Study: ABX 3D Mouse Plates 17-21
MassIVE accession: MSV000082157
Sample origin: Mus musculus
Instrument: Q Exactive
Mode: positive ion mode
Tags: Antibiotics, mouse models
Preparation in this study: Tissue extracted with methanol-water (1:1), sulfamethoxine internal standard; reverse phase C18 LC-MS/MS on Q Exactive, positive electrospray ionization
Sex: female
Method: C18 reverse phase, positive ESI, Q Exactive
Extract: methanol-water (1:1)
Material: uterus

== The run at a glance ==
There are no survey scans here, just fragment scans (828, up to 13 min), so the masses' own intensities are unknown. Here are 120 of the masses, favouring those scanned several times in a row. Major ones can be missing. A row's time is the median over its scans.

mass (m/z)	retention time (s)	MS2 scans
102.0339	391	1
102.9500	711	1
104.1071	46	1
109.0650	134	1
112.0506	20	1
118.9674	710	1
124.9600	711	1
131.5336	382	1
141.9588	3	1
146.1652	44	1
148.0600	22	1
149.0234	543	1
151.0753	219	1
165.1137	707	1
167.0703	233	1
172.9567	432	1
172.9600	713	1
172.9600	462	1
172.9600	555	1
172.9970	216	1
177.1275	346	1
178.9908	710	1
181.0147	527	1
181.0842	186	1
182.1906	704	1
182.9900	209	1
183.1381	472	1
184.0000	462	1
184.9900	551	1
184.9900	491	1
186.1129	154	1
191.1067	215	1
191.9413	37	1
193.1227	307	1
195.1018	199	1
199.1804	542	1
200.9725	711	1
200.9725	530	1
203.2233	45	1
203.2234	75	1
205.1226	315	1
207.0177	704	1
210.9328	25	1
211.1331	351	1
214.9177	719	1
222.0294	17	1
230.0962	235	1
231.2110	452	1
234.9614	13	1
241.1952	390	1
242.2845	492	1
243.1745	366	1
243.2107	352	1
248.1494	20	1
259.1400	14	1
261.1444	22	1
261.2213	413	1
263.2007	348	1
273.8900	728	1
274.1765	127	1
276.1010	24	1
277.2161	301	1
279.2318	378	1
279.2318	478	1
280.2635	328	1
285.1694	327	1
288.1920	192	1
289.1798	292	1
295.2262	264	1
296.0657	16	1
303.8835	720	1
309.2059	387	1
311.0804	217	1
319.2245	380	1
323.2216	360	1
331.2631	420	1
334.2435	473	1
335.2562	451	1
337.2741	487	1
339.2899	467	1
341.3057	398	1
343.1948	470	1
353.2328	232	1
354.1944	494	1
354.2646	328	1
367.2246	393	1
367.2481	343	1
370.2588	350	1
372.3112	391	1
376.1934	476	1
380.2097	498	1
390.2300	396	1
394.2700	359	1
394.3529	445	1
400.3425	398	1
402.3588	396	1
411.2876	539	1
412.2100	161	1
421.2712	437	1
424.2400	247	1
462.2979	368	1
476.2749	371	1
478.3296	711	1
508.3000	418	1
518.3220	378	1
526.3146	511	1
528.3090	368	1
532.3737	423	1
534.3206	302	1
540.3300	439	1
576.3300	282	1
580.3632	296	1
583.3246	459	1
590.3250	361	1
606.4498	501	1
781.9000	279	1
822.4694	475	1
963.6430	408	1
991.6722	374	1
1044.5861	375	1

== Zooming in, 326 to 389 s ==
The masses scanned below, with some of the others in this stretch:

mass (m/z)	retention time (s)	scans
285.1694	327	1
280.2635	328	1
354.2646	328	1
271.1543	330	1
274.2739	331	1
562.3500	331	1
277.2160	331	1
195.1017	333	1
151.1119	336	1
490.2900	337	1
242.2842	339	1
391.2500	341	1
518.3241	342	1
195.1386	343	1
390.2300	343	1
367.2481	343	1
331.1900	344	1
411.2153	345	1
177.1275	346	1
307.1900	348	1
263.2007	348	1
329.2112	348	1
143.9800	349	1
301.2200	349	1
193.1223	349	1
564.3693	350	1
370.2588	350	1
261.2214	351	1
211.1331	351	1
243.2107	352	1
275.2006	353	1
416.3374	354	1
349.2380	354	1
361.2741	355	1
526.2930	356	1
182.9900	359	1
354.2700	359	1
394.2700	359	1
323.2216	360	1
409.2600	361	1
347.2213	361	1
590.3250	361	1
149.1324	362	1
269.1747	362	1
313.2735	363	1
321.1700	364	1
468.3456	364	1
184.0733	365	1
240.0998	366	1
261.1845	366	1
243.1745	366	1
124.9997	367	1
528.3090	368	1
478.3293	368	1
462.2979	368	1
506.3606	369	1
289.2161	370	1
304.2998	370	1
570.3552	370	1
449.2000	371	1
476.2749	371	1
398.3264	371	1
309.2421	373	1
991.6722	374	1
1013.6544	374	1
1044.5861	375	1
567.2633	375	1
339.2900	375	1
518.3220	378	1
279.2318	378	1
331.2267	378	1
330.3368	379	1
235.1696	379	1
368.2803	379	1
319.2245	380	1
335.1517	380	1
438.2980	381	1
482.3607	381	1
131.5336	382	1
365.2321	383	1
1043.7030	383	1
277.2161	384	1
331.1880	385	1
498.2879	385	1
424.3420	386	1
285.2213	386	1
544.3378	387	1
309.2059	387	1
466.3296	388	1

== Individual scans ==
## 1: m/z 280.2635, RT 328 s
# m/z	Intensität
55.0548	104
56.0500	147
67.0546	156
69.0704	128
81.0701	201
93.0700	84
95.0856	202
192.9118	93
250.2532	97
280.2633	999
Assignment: Composition C18H34NO+; not identified further.
Peaks: 280.2633 C18H34NO+ (precursor); 250.2532 C17H32N+; 95.0856 C7H11+; 93.0700 C7H9+; 81.0701 C6H9+; 69.0704 C5H9+; 67.0546 C5H7+; 56.0500 C3H6N+; 55.0548 C4H7+

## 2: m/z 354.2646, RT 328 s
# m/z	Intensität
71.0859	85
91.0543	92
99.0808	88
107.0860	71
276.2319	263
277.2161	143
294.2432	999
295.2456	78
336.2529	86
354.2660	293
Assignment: Composition C20H36NO4+; not identified further.
Peaks: 354.2660 C20H36NO4+ (precursor); 336.2529 C20H34NO3+; 294.2432 C18H32NO2+; 277.2161 C18H29O2+; 276.2319 C18H30NO+; 107.0860 C8H11+; 99.0808 C6H11O+; 91.0543 C7H7+; 71.0859 C5H11+

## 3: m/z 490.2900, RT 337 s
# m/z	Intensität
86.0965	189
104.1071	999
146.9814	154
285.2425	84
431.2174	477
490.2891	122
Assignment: LPC 14:0, C22H46NO7P, [M+Na]+ (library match). The spectrum gives chain length, not branching or attachment site. Belongs to lysophosphatidylcholine.
Peaks: 490.2891 C22H46NNaO7P+ (precursor); 431.2174 C19H37NaO7P+; 285.2425 C17H33O3+; 146.9814 C2H5NaO4P+; 104.1071 C5H14NO+; 86.0965 C5H12N+

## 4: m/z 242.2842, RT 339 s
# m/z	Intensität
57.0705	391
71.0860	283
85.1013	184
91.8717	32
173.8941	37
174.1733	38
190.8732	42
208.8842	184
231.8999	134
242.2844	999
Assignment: Composition C16H36N+; not identified further. Class: Organonitrogen compounds.
Peaks: 242.2844 C16H36N+ (precursor); 85.1013 C6H13+; 71.0860 C5H11+; 57.0705 C4H9+

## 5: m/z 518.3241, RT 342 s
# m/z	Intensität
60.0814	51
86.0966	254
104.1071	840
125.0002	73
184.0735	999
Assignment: lysophosphatidylcholine; LPC 18:3; C26H48NO7P; [M+H]+.
Peaks: 184.0735 C5H15NO4P+; 125.0002 C2H6O4P+; 104.1071 C5H14NO+; 86.0966 C5H12N+; 60.0814 C3H10N+

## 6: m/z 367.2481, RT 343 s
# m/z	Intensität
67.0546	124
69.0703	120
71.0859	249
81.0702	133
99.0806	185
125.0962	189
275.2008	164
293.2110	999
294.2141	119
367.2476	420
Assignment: Composition C21H35O5+; not identified further.
Peaks: 367.2476 C21H35O5+ (precursor); 293.2110 C18H29O3+; 275.2008 C18H27O2+; 125.0962 C8H13O+; 99.0806 C6H11O+; 81.0702 C6H9+; 71.0859 C5H11+; 69.0703 C5H9+; 67.0546 C5H7+

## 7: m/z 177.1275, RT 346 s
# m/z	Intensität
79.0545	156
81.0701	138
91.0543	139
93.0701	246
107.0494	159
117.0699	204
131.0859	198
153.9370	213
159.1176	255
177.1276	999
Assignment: Composition C12H17O+; not identified further.
Peaks: 177.1276 C12H17O+ (precursor); 159.1176 C12H15+; 131.0859 C10H11+; 117.0699 C9H9+; 107.0494 C7H7O+; 93.0701 C7H9+; 91.0543 C7H7+; 81.0701 C6H9+; 79.0545 C6H7+

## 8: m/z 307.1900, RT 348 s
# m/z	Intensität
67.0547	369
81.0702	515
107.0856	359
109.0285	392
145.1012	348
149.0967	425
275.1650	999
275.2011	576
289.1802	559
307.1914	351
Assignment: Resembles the [M+H-H2O]+ spectrum of FA 18:3;O2 (m/z 293.2111); the precursor differs by +O -H2. That gives C18H27O4+. Treat the relationship as a lead only.
Peaks: 307.1914 C18H27O4+ (precursor); 289.1802 C18H25O3+; 149.0967 C10H13O+; 145.1012 C11H13+; 109.0285 C6H5O2+; 107.0856 C8H11+; 81.0702 C6H9+; 67.0547 C5H7+

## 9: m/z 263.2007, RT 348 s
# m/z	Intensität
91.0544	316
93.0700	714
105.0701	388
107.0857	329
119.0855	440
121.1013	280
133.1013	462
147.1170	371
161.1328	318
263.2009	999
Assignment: Composition C17H27O2+; not identified further.
Peaks: 263.2009 C17H27O2+ (precursor); 161.1328 C12H17+; 147.1170 C11H15+; 133.1013 C10H13+; 121.1013 C9H13+; 119.0855 C9H11+; 107.0857 C8H11+; 105.0701 C8H9+; 93.0700 C7H9+; 91.0544 C7H7+

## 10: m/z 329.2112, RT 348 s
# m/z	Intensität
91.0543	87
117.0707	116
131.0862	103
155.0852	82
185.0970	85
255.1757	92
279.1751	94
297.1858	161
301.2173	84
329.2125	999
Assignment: Composition C21H29O3+; not identified further.
Peaks: 329.2125 C21H29O3+ (precursor); 301.2173 C20H29O2+; 297.1858 C20H25O2+; 279.1751 C20H23O+; 185.0970 C13H13O+; 155.0852 C12H11+; 131.0862 C10H11+; 117.0707 C9H9+; 91.0543 C7H7+
Ranked candidates: CCCCCC=CCC1(O)C=CC(=O)C1=CC=CCCCC(=O)OC as [M+H-H2O]+: 0.11; CCCCCC(=O)C=CC1C(O)CC(=O)C1CC=CCCCC(=O)OC as [M+H-2H2O]+: 0.09; CCCCCC=CCC1C=CC(=O)C1=CC1OC1CCCC(=O)OC as [M+H-H2O]+: 0.04; something else: 0.76

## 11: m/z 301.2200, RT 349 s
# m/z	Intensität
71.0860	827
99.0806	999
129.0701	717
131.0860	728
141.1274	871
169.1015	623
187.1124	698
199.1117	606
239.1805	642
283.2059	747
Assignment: Formula candidates: C17H33O2S+ 0.81. Assuming C17H33O2S+: assigned product ions: 141.1274 C9H17O+, 131.0860 C10H11+, 99.0806 C6H11O+, 71.0860 C5H11+. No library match.

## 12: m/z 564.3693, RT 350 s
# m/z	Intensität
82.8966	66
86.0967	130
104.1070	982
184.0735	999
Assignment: [M+H]+ of PC 20:1, C28H54NO8P.
Peaks: 184.0735 C5H15NO4P+; 104.1070 C5H14NO+; 86.0967 C5H12N+

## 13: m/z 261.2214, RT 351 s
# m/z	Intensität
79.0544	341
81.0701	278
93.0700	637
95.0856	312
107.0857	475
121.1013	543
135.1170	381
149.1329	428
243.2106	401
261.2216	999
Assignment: Composition C18H29O+; not identified further.
Peaks: 261.2216 C18H29O+ (precursor); 243.2106 C18H27+; 149.1329 C11H17+; 135.1170 C10H15+; 121.1013 C9H13+; 107.0857 C8H11+; 95.0856 C7H11+; 93.0700 C7H9+; 81.0701 C6H9+; 79.0544 C6H7+

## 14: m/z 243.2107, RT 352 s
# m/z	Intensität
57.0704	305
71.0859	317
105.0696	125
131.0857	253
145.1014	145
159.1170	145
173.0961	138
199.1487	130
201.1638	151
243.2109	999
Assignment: Composition C18H27+; not identified further.
Peaks: 243.2109 C18H27+ (precursor); 201.1638 C15H21+; 199.1487 C15H19+; 159.1170 C12H15+; 145.1014 C11H13+; 131.0857 C10H11+; 105.0696 C8H9+; 71.0859 C5H11+; 57.0704 C4H9+

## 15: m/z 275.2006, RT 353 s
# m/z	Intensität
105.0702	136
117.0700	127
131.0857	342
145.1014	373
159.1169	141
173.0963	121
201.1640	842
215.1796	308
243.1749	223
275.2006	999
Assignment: Composition C18H27O2+; not identified further.
Peaks: 275.2006 C18H27O2+ (precursor); 243.1749 C17H23O+; 215.1796 C16H23+; 201.1640 C15H21+; 173.0963 C12H13O+; 159.1169 C12H15+; 145.1014 C11H13+; 131.0857 C10H11+; 117.0700 C9H9+; 105.0702 C8H9+

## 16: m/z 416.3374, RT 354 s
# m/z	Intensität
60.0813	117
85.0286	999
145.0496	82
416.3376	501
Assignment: CAR 16:0;O, C23H45NO5, [M+H]+; acylcarnitine by its class-specific fragments.
Peaks: 416.3376 C23H46NO5+ (precursor); 145.0496 C6H9O4+; 85.0286 C4H5O2+; 60.0813 C3H10N+

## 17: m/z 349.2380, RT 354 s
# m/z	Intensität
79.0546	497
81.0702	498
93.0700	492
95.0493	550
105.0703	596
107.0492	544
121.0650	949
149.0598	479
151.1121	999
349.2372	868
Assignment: Composition C21H33O4+; not identified further.
Peaks: 349.2372 C21H33O4+ (precursor); 151.1121 C10H15O+; 149.0598 C9H9O2+; 121.0650 C8H9O+; 107.0492 C7H7O+; 105.0703 C8H9+; 95.0493 C6H7O+; 93.0700 C7H9+; 81.0702 C6H9+; 79.0546 C6H7+

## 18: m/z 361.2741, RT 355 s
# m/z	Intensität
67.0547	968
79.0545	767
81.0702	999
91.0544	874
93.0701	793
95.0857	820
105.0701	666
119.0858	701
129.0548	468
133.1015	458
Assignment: Composition C23H37O3+; not identified further.
Peaks: 133.1015 C10H13+; 129.0548 C6H9O3+; 119.0858 C9H11+; 105.0701 C8H9+; 95.0857 C7H11+; 93.0701 C7H9+; 91.0544 C7H7+; 81.0702 C6H9+; 79.0545 C6H7+; 67.0547 C5H7+

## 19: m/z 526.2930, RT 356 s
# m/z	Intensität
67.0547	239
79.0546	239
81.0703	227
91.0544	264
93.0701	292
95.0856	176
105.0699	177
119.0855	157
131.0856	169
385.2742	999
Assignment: [M+H]+ of LPE 22:6, C27H44NO7P (rule-based lipid annotation).
Peaks: 385.2742 C25H37O3+; 131.0856 C10H11+; 119.0855 C9H11+; 105.0699 C8H9+; 95.0856 C7H11+; 93.0701 C7H9+; 91.0544 C7H7+; 81.0703 C6H9+; 79.0546 C6H7+; 67.0547 C5H7+

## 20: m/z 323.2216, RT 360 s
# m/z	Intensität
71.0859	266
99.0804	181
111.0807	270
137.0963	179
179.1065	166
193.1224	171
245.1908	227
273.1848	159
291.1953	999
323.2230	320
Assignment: Composition C19H31O4+; not identified further. Class: Fatty Acyls.
Peaks: 323.2230 C19H31O4+ (precursor); 291.1953 C18H27O3+; 273.1848 C18H25O2+; 245.1908 C17H25O+; 193.1224 C12H17O2+; 179.1065 C11H15O2+; 137.0963 C9H13O+; 111.0807 C7H11O+; 99.0804 C6H11O+; 71.0859 C5H11+

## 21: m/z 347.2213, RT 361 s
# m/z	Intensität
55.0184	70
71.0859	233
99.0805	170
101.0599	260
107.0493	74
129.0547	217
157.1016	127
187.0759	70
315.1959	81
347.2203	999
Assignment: Composition C21H31O4+; not identified further.
Peaks: 347.2203 C21H31O4+ (precursor); 315.1959 C20H27O3+; 187.0759 C12H11O2+; 157.1016 C12H13+; 129.0547 C6H9O3+; 107.0493 C7H7O+; 101.0599 C5H9O2+; 99.0805 C6H11O+; 71.0859 C5H11+; 55.0184 C3H3O+

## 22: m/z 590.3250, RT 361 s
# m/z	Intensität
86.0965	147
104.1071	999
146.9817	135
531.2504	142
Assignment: A weak lead: LPC 22:6, C30H50NO7P, [M+Na]+.
Peaks: 531.2504 C27H41NaO7P+; 146.9817 C2H5NaO4P+; 104.1071 C5H14NO+; 86.0965 C5H12N+

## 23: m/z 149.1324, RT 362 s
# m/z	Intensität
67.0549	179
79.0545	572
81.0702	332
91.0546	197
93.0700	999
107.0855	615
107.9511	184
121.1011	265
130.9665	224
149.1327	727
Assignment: Composition C11H17+; not identified further.
Peaks: 149.1327 C11H17+ (precursor); 121.1011 C9H13+; 107.0855 C8H11+; 93.0700 C7H9+; 91.0546 C7H7+; 81.0702 C6H9+; 79.0545 C6H7+; 67.0549 C5H7+

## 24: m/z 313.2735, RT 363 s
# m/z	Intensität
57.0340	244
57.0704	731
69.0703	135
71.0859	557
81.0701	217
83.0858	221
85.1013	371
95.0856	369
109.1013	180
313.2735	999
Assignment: Composition C19H37O3+; not identified further. Class: Glycerolipids.
Peaks: 313.2735 C19H37O3+ (precursor); 109.1013 C8H13+; 95.0856 C7H11+; 85.1013 C6H13+; 83.0858 C6H11+; 81.0701 C6H9+; 71.0859 C5H11+; 69.0703 C5H9+; 57.0704 C4H9+; 57.0340 C3H5O+

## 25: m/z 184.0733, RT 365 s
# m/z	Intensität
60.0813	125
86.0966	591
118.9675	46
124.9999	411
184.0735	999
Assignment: Composition C5H15NO4P+; not identified further.
Peaks: 184.0735 C5H15NO4P+ (precursor); 124.9999 C2H6O4P+; 86.0966 C5H12N+; 60.0813 C3H10N+

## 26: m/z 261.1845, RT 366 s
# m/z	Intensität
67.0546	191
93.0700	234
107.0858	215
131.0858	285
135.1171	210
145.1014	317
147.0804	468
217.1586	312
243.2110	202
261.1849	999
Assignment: Composition C17H25O2+; not identified further.
Peaks: 261.1849 C17H25O2+ (precursor); 217.1586 C15H21O+; 147.0804 C10H11O+; 145.1014 C11H13+; 135.1171 C10H15+; 131.0858 C10H11+; 107.0858 C8H11+; 93.0700 C7H9+; 67.0546 C5H7+

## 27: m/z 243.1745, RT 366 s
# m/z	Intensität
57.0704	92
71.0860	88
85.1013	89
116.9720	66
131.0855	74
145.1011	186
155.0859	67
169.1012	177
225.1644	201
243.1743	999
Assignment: Composition C17H23O+; not identified further.
Peaks: 243.1743 C17H23O+ (precursor); 225.1644 C17H21+; 169.1012 C13H13+; 155.0859 C12H11+; 145.1011 C11H13+; 131.0855 C10H11+; 85.1013 C6H13+; 71.0860 C5H11+; 57.0704 C4H9+

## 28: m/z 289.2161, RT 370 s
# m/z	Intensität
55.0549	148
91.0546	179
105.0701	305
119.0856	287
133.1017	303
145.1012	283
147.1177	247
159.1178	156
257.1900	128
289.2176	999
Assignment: Composition C19H29O2+; not identified further.
Peaks: 289.2176 C19H29O2+ (precursor); 257.1900 C18H25O+; 159.1178 C12H15+; 147.1177 C11H15+; 145.1012 C11H13+; 133.1017 C10H13+; 119.0856 C9H11+; 105.0701 C8H9+; 91.0546 C7H7+; 55.0549 C4H7+

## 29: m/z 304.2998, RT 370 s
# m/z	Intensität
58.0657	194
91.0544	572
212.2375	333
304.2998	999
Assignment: Composition C21H38N+; not identified further. Class: Benzene and substituted derivatives.
Peaks: 304.2998 C21H38N+ (precursor); 212.2375 C14H30N+; 91.0544 C7H7+; 58.0657 C3H8N+

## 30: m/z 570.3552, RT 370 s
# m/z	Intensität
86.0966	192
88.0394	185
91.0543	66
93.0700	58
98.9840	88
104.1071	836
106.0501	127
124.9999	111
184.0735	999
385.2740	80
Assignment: Lipid: LPC 22:5 (C30H52NO7P, [M+H]+). Double-bond position and branching are not determined.
Peaks: 385.2740 C25H37O3+; 184.0735 C5H15NO4P+; 124.9999 C2H6O4P+; 106.0501 C3H8NO3+; 104.1071 C5H14NO+; 98.9840 H4O4P+; 93.0700 C7H9+; 91.0543 C7H7+; 88.0394 C3H6NO2+; 86.0966 C5H12N+

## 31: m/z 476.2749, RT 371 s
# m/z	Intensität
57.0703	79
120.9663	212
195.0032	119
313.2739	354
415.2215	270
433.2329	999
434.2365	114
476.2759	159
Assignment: LPE 16:0, C21H44NO7P, [M+Na]+ (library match). The spectrum gives chain length, not branching or attachment site. Belongs to lysophosphatidylethanolamine.
Peaks: 476.2759 C21H44NNaO7P+ (precursor); 433.2329 C19H39NaO7P+; 415.2215 C19H37NaO6P+; 313.2739 C19H37O3+; 195.0032 C3H9NaO6P+; 57.0703 C4H9+

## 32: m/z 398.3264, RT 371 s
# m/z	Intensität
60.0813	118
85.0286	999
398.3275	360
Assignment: Composition C23H44NO4+; not identified further. Class: Fatty Acyls.
Peaks: 398.3275 C23H44NO4+ (precursor); 85.0286 C4H5O2+; 60.0813 C3H10N+

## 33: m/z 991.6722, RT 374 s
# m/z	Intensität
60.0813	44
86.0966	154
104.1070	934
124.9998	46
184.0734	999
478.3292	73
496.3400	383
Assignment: Composition C48H101N2O14P2+; not identified further. Class: Glycerophospholipids.
Peaks: 496.3400 C24H51NO7P+; 478.3292 C24H49NO6P+; 184.0734 C5H15NO4P+; 124.9998 C2H6O4P+; 104.1070 C5H14NO+; 86.0966 C5H12N+; 60.0813 C3H10N+

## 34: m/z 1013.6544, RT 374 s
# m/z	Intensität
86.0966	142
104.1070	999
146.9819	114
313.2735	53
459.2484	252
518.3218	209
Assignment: Composition C48H100N2NaO14P2+; not identified further. Class: Glycerophospholipids.
Peaks: 518.3218 C24H50NNaO7P+; 146.9819 C2H5NaO4P+; 104.1070 C5H14NO+; 86.0966 C5H12N+

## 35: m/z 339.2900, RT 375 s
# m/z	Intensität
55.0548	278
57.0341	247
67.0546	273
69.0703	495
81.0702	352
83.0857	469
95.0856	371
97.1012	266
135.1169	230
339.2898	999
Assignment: Ion C21H39O3+, likely [M+H-H2O]+ of C21H40O4; structure open. Class: Glycerolipids.
Peaks: 339.2898 C21H39O3+ (precursor); 135.1169 C10H15+; 97.1012 C7H13+; 95.0856 C7H11+; 83.0857 C6H11+; 81.0702 C6H9+; 69.0703 C5H9+; 67.0546 C5H7+; 57.0341 C3H5O+; 55.0548 C4H7+

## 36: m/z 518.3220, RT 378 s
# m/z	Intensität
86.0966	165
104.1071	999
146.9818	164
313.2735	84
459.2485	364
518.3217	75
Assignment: Lipid LPC 16:0 (C24H50NO7P, [M+Na]+), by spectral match. The spectrum gives chain length, not branching or attachment site. Compound class: lysophosphatidylcholine.
Peaks: 518.3217 C24H50NNaO7P+ (precursor); 459.2485 C21H41NaO7P+; 313.2735 C19H37O3+; 146.9818 C2H5NaO4P+; 104.1071 C5H14NO+; 86.0966 C5H12N+

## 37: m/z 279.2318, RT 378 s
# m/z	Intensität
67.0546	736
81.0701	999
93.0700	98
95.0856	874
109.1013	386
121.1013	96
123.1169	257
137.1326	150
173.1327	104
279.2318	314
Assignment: Composition C18H31O2+; not identified further. Class: Fatty Acyls.
Peaks: 279.2318 C18H31O2+ (precursor); 137.1326 C10H17+; 123.1169 C9H15+; 121.1013 C9H13+; 109.1013 C8H13+; 95.0856 C7H11+; 93.0700 C7H9+; 81.0701 C6H9+; 67.0546 C5H7+

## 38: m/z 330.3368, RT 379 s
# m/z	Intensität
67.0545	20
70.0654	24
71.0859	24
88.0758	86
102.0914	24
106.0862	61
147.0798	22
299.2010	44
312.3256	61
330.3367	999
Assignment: Composition C20H44NO2+; not identified further.
Peaks: 330.3367 C20H44NO2+ (precursor); 312.3256 C20H42NO+; 71.0859 C5H11+; 67.0545 C5H7+

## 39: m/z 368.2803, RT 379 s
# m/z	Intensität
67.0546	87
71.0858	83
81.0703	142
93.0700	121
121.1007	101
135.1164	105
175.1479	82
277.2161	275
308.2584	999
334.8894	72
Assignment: Composition C21H38NO4+; not identified further.
Peaks: 308.2584 C19H34NO2+; 277.2161 C18H29O2+; 175.1479 C13H19+; 135.1164 C10H15+; 121.1007 C9H13+; 93.0700 C7H9+; 81.0703 C6H9+; 71.0858 C5H11+; 67.0546 C5H7+

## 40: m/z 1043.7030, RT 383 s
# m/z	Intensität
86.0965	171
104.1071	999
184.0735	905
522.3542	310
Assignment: Composition C52H105N2O14P2+; not identified further. Class: Glycerophospholipids.
Peaks: 184.0735 C5H15NO4P+; 104.1071 C5H14NO+; 86.0965 C5H12N+

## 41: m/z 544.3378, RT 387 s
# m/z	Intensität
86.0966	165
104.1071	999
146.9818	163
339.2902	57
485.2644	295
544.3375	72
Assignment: C26H52NO7P, seen as [M+Na]+: LPC 18:1. (lysophosphatidylcholine).
Peaks: 544.3375 C26H52NNaO7P+ (precursor); 485.2644 C23H43NaO7P+; 339.2902 C21H39O3+; 146.9818 C2H5NaO4P+; 104.1071 C5H14NO+; 86.0966 C5H12N+

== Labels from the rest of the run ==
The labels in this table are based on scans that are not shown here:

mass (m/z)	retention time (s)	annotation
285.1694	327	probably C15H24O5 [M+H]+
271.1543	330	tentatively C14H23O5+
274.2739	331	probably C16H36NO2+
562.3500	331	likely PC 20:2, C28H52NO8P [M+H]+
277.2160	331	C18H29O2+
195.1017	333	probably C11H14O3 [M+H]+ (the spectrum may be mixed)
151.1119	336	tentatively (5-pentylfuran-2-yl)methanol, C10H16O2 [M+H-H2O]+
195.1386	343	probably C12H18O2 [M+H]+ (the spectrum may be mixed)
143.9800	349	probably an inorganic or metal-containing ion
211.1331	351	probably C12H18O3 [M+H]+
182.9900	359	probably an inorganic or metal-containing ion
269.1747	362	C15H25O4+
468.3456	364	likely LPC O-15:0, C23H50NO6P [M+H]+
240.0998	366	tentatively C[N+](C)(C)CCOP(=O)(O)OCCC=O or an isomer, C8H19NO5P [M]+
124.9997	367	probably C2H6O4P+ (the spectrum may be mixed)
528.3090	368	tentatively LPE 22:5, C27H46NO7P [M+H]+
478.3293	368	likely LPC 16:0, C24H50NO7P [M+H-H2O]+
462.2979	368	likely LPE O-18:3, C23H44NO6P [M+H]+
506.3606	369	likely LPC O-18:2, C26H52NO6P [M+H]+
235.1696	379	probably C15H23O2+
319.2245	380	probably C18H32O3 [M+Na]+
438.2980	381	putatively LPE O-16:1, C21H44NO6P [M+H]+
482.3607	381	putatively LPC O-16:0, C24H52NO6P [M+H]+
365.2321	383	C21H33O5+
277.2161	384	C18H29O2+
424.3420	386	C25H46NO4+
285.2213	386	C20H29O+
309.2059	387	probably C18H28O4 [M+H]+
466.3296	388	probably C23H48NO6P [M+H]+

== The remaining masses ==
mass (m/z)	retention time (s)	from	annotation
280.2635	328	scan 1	C18H34NO+
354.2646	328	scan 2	C20H36NO4+
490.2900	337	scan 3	putatively LPC 14:0, C22H46NO7P [M+Na]+
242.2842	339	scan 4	C16H36N+
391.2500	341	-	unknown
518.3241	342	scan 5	LPC 18:3, C26H48NO7P [M+H]+
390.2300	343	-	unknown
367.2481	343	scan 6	C21H35O5+
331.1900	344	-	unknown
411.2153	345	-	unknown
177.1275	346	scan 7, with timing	probably [M+H-H2O]+ of the molecule that gives 195.1386 (C12H18O2)
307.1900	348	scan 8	C18H27O4+
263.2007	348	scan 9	C17H27O2+
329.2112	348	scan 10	C21H29O3+
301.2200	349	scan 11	unknown
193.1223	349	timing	probably [M+H-H2O]+ of the molecule that gives 211.1331 (C12H18O3)
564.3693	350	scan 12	PC 20:1, C28H54NO8P [M+H]+
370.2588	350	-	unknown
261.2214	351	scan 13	C18H29O+
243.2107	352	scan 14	C18H27+
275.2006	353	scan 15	C18H27O2+
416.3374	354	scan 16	CAR 16:0;O, C23H45NO5 [M+H]+
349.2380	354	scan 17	C21H33O4+
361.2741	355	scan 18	C23H37O3+
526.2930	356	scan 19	LPE 22:6, C27H44NO7P [M+H]+
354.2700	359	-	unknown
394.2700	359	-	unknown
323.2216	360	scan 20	C19H31O4+
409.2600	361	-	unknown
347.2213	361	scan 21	C21H31O4+
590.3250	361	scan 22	tentatively LPC 22:6, C30H50NO7P [M+Na]+
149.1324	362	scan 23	C11H17+
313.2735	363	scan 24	C19H37O3+
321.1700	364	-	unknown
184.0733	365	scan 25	C5H15NO4P+
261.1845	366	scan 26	C17H25O2+
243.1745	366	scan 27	C17H23O+
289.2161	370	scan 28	C19H29O2+
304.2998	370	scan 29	C21H38N+
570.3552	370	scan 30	LPC 22:5, C30H52NO7P [M+H]+
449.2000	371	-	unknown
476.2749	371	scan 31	putatively LPE 16:0, C21H44NO7P [M+Na]+
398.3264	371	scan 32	C23H44NO4+
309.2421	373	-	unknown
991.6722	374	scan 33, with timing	probably [2M+H]+ of the molecule that gives 518.3220 (putatively LPC 16:0)
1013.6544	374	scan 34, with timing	probably [2M+Na]+ of the molecule that gives 518.3220 (putatively LPC 16:0)
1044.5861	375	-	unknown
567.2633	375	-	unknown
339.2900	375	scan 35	probably C21H40O4 [M+H-H2O]+
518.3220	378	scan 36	putatively LPC 16:0, C24H50NO7P [M+Na]+
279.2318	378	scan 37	C18H31O2+
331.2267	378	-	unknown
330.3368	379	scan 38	C20H44NO2+
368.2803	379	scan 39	C21H38NO4+
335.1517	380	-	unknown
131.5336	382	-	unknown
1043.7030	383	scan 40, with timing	probably [2M+H]+ of the molecule that gives 544.3378 (putatively LPC 18:1)
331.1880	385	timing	probably [M+Na]+ of the molecule that gives 309.2059 (C18H28O4)
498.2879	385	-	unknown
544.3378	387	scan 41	putatively LPC 18:1, C26H52NO7P [M+Na]+

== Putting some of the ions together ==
- At 343 s, 2 masses probably come from one molecule, C12H18O2: 195.1386 [M+H]+ and 177.1275 [M+H-H2O]+.
- At 351 s, 2 masses probably come from one molecule, C12H18O3: 211.1331 [M+H]+ and 193.1223 [M+H-H2O]+.
- At 378 s, 3 masses probably come from one molecule, putatively LPC 16:0 (C24H50NO7P): 518.3220 [M+Na]+, 991.6722 [2M+H]+ and 1013.6544 [2M+Na]+.
- At 387 s, 2 masses probably come from one molecule, putatively LPC 18:1 (C26H52NO7P): 544.3378 [M+Na]+ and 1043.7030 [2M+H]+.
- At 387 s, 2 masses probably come from one molecule, C18H28O4: 309.2059 [M+H]+ and 331.1880 [M+Na]+.